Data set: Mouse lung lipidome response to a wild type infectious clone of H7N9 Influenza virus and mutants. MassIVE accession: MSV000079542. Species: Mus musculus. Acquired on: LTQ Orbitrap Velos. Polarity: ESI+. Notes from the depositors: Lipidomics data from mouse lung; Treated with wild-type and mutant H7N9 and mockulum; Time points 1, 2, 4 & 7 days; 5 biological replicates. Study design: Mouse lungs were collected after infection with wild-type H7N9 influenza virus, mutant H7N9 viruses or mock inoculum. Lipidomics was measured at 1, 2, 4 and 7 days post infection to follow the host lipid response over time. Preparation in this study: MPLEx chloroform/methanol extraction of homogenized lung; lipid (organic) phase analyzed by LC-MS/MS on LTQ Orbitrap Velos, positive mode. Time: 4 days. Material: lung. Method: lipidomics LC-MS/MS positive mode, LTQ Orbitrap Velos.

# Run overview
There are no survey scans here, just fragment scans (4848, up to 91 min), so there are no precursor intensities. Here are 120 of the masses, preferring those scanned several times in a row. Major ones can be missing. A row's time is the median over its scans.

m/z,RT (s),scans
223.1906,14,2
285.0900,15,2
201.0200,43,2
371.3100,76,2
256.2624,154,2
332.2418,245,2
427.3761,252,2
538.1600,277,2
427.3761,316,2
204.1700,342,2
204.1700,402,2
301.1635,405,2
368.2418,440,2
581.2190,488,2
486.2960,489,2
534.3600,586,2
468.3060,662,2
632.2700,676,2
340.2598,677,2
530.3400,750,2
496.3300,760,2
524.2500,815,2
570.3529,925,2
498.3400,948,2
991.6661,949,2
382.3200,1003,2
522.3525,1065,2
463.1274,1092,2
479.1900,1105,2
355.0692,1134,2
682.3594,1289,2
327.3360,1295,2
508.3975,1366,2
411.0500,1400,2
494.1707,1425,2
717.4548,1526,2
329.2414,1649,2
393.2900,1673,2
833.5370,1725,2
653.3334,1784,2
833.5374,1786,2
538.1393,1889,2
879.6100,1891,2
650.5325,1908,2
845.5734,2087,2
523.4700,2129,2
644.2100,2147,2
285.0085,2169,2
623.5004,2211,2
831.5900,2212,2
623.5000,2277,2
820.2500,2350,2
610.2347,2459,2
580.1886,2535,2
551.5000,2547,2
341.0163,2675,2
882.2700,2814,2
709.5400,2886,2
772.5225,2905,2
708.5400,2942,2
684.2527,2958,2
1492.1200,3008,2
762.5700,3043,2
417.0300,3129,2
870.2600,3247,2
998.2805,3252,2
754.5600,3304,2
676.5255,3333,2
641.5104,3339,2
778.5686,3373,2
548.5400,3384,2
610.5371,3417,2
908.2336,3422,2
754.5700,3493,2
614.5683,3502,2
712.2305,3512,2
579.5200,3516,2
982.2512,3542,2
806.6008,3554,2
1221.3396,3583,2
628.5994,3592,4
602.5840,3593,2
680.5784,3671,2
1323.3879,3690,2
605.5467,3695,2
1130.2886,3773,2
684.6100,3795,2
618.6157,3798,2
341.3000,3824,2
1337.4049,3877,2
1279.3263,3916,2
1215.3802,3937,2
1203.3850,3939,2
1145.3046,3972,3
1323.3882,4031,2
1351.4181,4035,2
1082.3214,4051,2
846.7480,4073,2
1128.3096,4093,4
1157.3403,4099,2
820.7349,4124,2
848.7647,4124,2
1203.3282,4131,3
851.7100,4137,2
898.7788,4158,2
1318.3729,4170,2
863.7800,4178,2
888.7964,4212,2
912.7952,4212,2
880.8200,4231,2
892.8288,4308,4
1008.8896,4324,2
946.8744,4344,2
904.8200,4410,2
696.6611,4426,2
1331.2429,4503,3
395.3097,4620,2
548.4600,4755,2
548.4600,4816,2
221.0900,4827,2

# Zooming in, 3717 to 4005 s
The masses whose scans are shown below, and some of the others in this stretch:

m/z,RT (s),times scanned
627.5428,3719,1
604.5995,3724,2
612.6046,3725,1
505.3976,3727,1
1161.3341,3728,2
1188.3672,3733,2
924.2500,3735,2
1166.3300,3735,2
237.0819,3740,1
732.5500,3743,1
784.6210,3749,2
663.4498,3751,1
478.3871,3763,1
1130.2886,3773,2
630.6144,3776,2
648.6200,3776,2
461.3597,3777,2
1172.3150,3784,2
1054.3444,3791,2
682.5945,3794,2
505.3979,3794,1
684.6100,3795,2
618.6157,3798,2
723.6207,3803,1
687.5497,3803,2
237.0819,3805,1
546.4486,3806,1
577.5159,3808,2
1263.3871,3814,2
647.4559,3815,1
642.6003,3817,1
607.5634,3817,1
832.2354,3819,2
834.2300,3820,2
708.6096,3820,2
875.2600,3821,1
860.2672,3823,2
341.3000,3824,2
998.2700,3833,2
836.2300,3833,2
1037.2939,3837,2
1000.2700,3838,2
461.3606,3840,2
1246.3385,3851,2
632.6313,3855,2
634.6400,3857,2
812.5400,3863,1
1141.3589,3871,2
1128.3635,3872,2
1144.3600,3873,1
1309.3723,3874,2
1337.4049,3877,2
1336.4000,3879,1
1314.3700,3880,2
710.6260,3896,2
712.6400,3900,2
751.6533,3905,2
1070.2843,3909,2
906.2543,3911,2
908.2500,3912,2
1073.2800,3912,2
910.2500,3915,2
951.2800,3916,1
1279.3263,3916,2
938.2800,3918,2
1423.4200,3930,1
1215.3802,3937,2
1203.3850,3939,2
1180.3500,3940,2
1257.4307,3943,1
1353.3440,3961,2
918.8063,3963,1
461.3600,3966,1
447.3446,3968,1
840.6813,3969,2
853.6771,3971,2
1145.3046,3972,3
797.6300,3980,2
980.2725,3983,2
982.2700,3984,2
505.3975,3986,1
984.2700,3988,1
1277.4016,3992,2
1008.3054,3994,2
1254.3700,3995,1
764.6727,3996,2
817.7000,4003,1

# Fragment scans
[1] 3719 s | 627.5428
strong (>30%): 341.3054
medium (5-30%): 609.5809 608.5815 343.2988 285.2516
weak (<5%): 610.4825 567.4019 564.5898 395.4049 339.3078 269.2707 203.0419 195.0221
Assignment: Tentative formulas, best first: C40H71N2O3+ 0.56. Top candidate: [M+H]+ of C40H70N2O3. If C40H71N2O3+: peaks explained: 343.2988 C24H39O+, 341.3054 C21H41O3+, 285.2516 C16H33N2O2+. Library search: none.

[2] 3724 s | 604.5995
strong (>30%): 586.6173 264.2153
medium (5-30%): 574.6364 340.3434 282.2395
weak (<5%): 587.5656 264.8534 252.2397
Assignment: Ion formula C40H78NO2+; adduct and structure open. This scan alone may not settle the call. Some main peaks are unassigned, so the spectrum may be mixed.

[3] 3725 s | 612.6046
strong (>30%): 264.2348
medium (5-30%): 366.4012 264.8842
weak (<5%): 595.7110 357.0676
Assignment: Ion formula probably C42H78NO+. Another ion of the same compound would help confirm this.

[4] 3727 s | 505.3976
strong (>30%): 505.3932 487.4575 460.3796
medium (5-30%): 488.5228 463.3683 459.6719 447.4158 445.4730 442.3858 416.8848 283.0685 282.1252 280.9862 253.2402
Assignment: Ion formula probably C30H53N2O4+. This scan alone may not settle the call. Some main peaks are unassigned, so the spectrum may be mixed.

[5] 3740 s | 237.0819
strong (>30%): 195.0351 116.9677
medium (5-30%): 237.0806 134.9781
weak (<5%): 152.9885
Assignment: Likely inorganic or metal-containing ion. (p = 0.93)

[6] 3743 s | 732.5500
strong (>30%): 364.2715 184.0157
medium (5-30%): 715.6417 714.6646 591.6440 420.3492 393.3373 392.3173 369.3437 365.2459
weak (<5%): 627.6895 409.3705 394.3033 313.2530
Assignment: Ion formula probably C40H79NO8P+. (p = 0.58). Likely class: Glycerophospholipids.
Assigned peaks: 184.0157: C7H7NO3P+; 365.2459: C25H33O2+

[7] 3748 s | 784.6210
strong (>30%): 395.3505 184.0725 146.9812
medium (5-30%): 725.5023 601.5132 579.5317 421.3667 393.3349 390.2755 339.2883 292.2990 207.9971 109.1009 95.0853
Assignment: Ion formula C45H87NO7P+; adduct and structure open. (p = 0.97).
Assigned peaks: 95.0853: C7H11+; 109.1009: C8H13+; 184.0725: C5H15NO4P+; 292.2990: C20H38N+; 339.2883: C21H39O3+; 390.2755: C20H41NO4P+; 393.3349: C25H45O3+; 395.3505: C25H47O3+; 421.3667: C27H49O3+; 579.5317: C37H71O4+

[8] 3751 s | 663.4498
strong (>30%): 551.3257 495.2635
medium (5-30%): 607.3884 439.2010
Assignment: Likely Tris(2,4-di-tert-butylphenyl)phosphate, CC(C)(C)c1ccc(OP(=O)(Oc2ccc(C(C)(C)C)cc2C(C)(C)C)Oc2ccc(C(C)(C)C)cc2C(C)(C)C)c(C(C)(C)C)c1 (C42H63O4P, [M+H]+). (p = 0.80). Likely class: Organic phosphoric acids and derivatives.
Assigned peaks: 439.2010: C26H32O4P+; 495.2635: C30H40O4P+; 551.3257: C34H48O4P+; 607.3884: C38H56O4P+
Possible structures for C42H63O4P [M+H]+ (probability): Tris(2,4-di-tert-butylphenyl)phosphate, CC(C)(C)c1ccc(OP(=O)(Oc2ccc(C(C)(C)C)cc2C(C)(C)C)Oc2ccc(C(C)(C)C)cc2C(C)(C)C)c(C(C)(C)C)c1 (0.80); tris(3,5-ditert-butylphenyl) phosphate, CC(C)(C)c1cc(OP(=O)(Oc2cc(C(C)(C)C)cc(C(C)(C)C)c2)Oc2cc(C(C)(C)C)cc(C(C)(C)C)c2)cc(C(C)(C)C)c1 (0.04); not listed (0.16)

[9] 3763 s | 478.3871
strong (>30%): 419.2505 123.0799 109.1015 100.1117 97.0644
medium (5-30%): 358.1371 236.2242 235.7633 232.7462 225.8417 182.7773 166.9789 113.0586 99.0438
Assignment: Ion formula probably C29H52NO4+. (p = 0.76).
Assigned peaks: 97.0644: C6H9O+; 99.0438: C5H7O2+; 100.1117: C6H14N+; 109.1015: C8H13+; 113.0586: C6H9O2+; 123.0799: C8H11O+

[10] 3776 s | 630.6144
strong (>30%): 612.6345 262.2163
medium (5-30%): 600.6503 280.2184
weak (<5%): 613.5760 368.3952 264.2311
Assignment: Ion formula probably C42H80NO2+. This scan alone may not settle the call. Some main peaks are unassigned, so the spectrum may be mixed.

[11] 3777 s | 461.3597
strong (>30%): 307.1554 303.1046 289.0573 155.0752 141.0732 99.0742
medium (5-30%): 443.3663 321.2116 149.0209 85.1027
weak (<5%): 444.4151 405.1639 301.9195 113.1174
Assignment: Ion formula C29H49O4+; adduct and structure open. This scan alone may not settle the call. Some main peaks are unassigned, so the spectrum may be mixed.

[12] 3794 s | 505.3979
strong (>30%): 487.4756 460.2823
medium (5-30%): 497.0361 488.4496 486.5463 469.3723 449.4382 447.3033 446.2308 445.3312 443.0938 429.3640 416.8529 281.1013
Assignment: Likely siloxane background ion. This scan alone may not settle the call. (p = 0.93)

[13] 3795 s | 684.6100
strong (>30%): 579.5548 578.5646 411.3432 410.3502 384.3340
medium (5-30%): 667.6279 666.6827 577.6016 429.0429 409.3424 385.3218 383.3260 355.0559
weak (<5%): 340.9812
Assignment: Ion formula probably C41H82NO6+.

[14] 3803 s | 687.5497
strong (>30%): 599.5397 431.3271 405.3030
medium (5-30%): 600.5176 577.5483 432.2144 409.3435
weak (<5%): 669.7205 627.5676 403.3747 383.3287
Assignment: Ion formula C41H76NaO6+; adduct and structure open. This scan alone may not settle the call.

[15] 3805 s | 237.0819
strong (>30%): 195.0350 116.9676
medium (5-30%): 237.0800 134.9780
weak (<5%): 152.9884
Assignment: Likely inorganic or metal-containing ion. (p = 0.93)

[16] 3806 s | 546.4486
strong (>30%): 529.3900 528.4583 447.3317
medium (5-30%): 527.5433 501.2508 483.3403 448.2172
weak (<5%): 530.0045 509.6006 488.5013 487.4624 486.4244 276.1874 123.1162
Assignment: Ion formula probably C34H60NO4+. This scan alone may not settle the call.

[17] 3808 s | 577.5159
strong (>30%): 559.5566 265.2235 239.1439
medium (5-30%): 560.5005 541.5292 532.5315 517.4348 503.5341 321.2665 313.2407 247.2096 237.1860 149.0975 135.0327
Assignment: Ion formula C37H69O4+; adduct and structure open. This scan alone may not settle the call.

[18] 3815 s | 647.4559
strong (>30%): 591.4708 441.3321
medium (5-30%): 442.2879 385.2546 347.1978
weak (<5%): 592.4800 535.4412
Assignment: Ion formula C42H64O3P+; adduct and structure open. This scan alone may not settle the call.

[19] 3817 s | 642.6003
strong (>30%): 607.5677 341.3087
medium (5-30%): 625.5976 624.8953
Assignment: Ion formula C39H80NO5+; adduct and structure open.

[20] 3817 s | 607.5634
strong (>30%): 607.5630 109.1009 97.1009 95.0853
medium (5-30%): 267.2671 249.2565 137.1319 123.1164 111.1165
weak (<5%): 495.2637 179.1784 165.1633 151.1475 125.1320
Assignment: Ion formula C39H75O4+; adduct and structure open. (p = 1.00). Likely class: Glycerolipids.
Assigned peaks: 95.0853: C7H11+; 97.1009: C7H13+; 109.1009: C8H13+; 111.1165: C8H15+; 123.1164: C9H15+; 125.1320: C9H17+; 137.1319: C10H17+; 151.1475: C11H19+; 249.2565: C18H33+; 267.2671: C18H35O+; 607.5630: C39H75O4+ precursor

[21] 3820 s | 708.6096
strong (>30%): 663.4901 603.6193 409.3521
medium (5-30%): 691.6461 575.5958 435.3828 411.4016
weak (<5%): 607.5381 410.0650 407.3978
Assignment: Ion formula C43H82NO6+; adduct and structure open. This scan alone may not settle the call.

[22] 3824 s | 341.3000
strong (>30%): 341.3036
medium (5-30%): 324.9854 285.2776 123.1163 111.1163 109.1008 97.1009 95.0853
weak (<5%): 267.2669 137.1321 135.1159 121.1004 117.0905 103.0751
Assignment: Small ions: 137.1321 C10H17+, 135.1159 C10H15+, 123.1163 C9H15+, 117.0905 C6H13O2+, 111.1163 C8H15+, 109.1008 C8H13+, 103.0751 C5H11O2+, 97.1009 C7H13+, 95.0853 C7H11+. No formula scored well. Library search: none.

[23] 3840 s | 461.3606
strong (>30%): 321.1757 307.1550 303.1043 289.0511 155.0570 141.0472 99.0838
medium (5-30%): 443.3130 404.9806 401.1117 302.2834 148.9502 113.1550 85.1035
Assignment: Ion formula C29H49O4+; adduct and structure open. This scan alone may not settle the call. Some main peaks are unassigned, so the spectrum may be mixed.

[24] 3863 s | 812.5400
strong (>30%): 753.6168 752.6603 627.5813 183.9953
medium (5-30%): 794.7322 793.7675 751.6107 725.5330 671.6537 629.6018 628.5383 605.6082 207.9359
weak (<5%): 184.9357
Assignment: Ion formula probably C44H79NO10P+. This scan alone may not settle the call. Some main peaks are unassigned, so the spectrum may be mixed.

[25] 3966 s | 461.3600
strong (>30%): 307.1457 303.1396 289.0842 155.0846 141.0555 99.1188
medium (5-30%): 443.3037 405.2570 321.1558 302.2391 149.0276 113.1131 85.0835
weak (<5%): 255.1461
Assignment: Ion formula C29H49O4+; adduct and structure open. This scan alone may not settle the call. Some main peaks are unassigned, so the spectrum may be mixed.

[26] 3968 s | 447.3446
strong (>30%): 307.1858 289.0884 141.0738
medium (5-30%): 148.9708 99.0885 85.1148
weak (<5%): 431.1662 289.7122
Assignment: Ion formula probably C28H47O4+. Some main peaks are unassigned, so the spectrum may be mixed.

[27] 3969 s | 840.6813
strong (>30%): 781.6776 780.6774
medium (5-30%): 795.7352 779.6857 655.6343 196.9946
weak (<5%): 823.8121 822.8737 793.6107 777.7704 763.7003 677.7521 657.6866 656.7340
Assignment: Ion formula probably C49H95NO7P+. This scan alone may not settle the call.

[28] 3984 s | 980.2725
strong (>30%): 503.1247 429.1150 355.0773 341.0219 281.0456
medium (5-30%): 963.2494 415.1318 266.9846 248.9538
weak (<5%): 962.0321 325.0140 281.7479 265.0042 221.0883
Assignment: Likely siloxane background ion. This scan alone may not settle the call. (p = 0.93)

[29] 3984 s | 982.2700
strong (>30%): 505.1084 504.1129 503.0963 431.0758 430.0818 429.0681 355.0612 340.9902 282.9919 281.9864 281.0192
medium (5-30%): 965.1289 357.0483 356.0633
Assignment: Likely siloxane background ion. This scan alone may not settle the call. (p = 0.93)

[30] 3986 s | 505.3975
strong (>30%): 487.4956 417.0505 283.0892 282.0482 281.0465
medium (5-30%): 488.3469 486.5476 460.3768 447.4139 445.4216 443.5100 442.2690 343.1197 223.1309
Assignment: Likely siloxane background ion. This scan alone may not settle the call. (p = 0.93)

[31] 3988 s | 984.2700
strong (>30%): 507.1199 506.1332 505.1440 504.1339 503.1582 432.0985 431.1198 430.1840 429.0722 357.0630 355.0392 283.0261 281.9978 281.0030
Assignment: Likely siloxane background ion. This scan alone may not settle the call. (p = 0.93)

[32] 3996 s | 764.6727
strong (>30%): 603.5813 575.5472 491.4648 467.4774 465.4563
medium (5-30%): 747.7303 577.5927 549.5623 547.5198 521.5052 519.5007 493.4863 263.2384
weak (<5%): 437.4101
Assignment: Ion formula probably C47H90NO6+.

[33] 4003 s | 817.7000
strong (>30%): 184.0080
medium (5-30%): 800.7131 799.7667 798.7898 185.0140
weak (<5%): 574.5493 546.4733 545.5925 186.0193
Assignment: Ion formula probably C50H93N2O6+. Another ion of the same compound would help confirm this. Some main peaks are unassigned, so the spectrum may be mixed.

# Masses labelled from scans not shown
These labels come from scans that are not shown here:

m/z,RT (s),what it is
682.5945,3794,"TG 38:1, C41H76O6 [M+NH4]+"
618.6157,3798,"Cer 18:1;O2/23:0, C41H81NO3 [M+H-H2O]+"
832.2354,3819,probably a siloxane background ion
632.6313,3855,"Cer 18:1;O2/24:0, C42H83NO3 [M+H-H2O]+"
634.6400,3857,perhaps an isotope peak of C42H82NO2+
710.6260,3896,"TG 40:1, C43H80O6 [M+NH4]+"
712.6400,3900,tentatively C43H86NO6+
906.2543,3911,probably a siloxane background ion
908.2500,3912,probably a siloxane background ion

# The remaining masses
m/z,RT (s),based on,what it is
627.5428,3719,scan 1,no label
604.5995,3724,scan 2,probably C40H78NO2+ (the spectrum may be mixed)
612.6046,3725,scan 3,tentatively C42H78NO+
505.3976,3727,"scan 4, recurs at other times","tentatively C30H53N2O4+ (the spectrum may be mixed) (perhaps background, or a peak's tail)"
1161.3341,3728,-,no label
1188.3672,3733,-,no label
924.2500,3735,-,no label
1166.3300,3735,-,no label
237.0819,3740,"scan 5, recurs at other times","probably an inorganic or metal-containing ion (perhaps background, or a peak's tail)"
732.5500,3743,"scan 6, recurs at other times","tentatively C40H79NO8P+ (perhaps background, or a peak's tail)"
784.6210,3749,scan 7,C45H87NO7P+
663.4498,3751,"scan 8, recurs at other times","likely Tris(2,4-di-tert-butylphenyl)phosphate, C42H63O4P [M+H]+, usually a lab contaminant (perhaps background, or a peak's tail)"
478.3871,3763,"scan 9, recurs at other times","tentatively C29H52NO4+ (perhaps background, or a peak's tail)"
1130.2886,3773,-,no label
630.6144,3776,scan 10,tentatively C42H80NO2+ (the spectrum may be mixed)
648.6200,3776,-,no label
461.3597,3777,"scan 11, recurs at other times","probably C29H49O4+ (the spectrum may be mixed) (perhaps background, or a peak's tail)"
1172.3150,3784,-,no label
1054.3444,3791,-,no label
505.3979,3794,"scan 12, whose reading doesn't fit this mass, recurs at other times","no label (perhaps background, or a peak's tail)"
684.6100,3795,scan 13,tentatively C41H82NO6+
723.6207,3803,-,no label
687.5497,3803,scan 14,probably C41H76NaO6+
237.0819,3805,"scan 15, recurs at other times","probably an inorganic or metal-containing ion (perhaps background, or a peak's tail)"
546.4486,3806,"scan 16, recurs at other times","tentatively C34H60NO4+ (perhaps background, or a peak's tail)"
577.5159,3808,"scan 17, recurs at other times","probably C37H69O4+ (perhaps background, or a peak's tail)"
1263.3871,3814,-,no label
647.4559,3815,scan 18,probably C42H64O3P+
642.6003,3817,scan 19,probably C39H80NO5+
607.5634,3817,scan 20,C39H75O4+
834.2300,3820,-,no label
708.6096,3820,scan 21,probably C43H82NO6+
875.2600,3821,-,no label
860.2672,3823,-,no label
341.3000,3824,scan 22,no label
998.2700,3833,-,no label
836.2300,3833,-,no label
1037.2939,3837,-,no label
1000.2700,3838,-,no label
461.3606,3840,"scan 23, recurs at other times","probably C29H49O4+ (the spectrum may be mixed) (perhaps background, or a peak's tail)"
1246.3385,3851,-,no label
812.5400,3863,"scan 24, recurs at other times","tentatively C44H79NO10P+ (the spectrum may be mixed) (perhaps background, or a peak's tail)"
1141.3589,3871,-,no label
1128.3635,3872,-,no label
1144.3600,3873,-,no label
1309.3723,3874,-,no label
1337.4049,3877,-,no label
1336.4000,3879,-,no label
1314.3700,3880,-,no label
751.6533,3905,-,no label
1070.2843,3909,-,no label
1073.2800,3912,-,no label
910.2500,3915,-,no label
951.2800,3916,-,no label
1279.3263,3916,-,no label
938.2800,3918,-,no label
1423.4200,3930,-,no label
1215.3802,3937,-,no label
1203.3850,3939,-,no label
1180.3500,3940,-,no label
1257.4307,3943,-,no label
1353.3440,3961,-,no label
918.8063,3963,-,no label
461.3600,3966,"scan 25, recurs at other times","probably C29H49O4+ (the spectrum may be mixed) (perhaps background, or a peak's tail)"
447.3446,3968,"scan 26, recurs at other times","tentatively C28H47O4+ (the spectrum may be mixed) (perhaps background, or a peak's tail)"
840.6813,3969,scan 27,tentatively C49H95NO7P+
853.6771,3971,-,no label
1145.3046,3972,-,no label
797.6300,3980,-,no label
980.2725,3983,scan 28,probably a siloxane background ion
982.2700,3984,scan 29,probably a siloxane background ion
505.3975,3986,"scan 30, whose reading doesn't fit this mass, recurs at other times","no label (perhaps background, or a peak's tail)"
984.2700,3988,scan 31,probably a siloxane background ion
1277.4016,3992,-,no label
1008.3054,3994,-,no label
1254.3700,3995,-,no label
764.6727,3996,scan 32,tentatively C47H90NO6+
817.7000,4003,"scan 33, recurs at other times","tentatively C50H93N2O6+ (the spectrum may be mixed) (perhaps background, or a peak's tail)"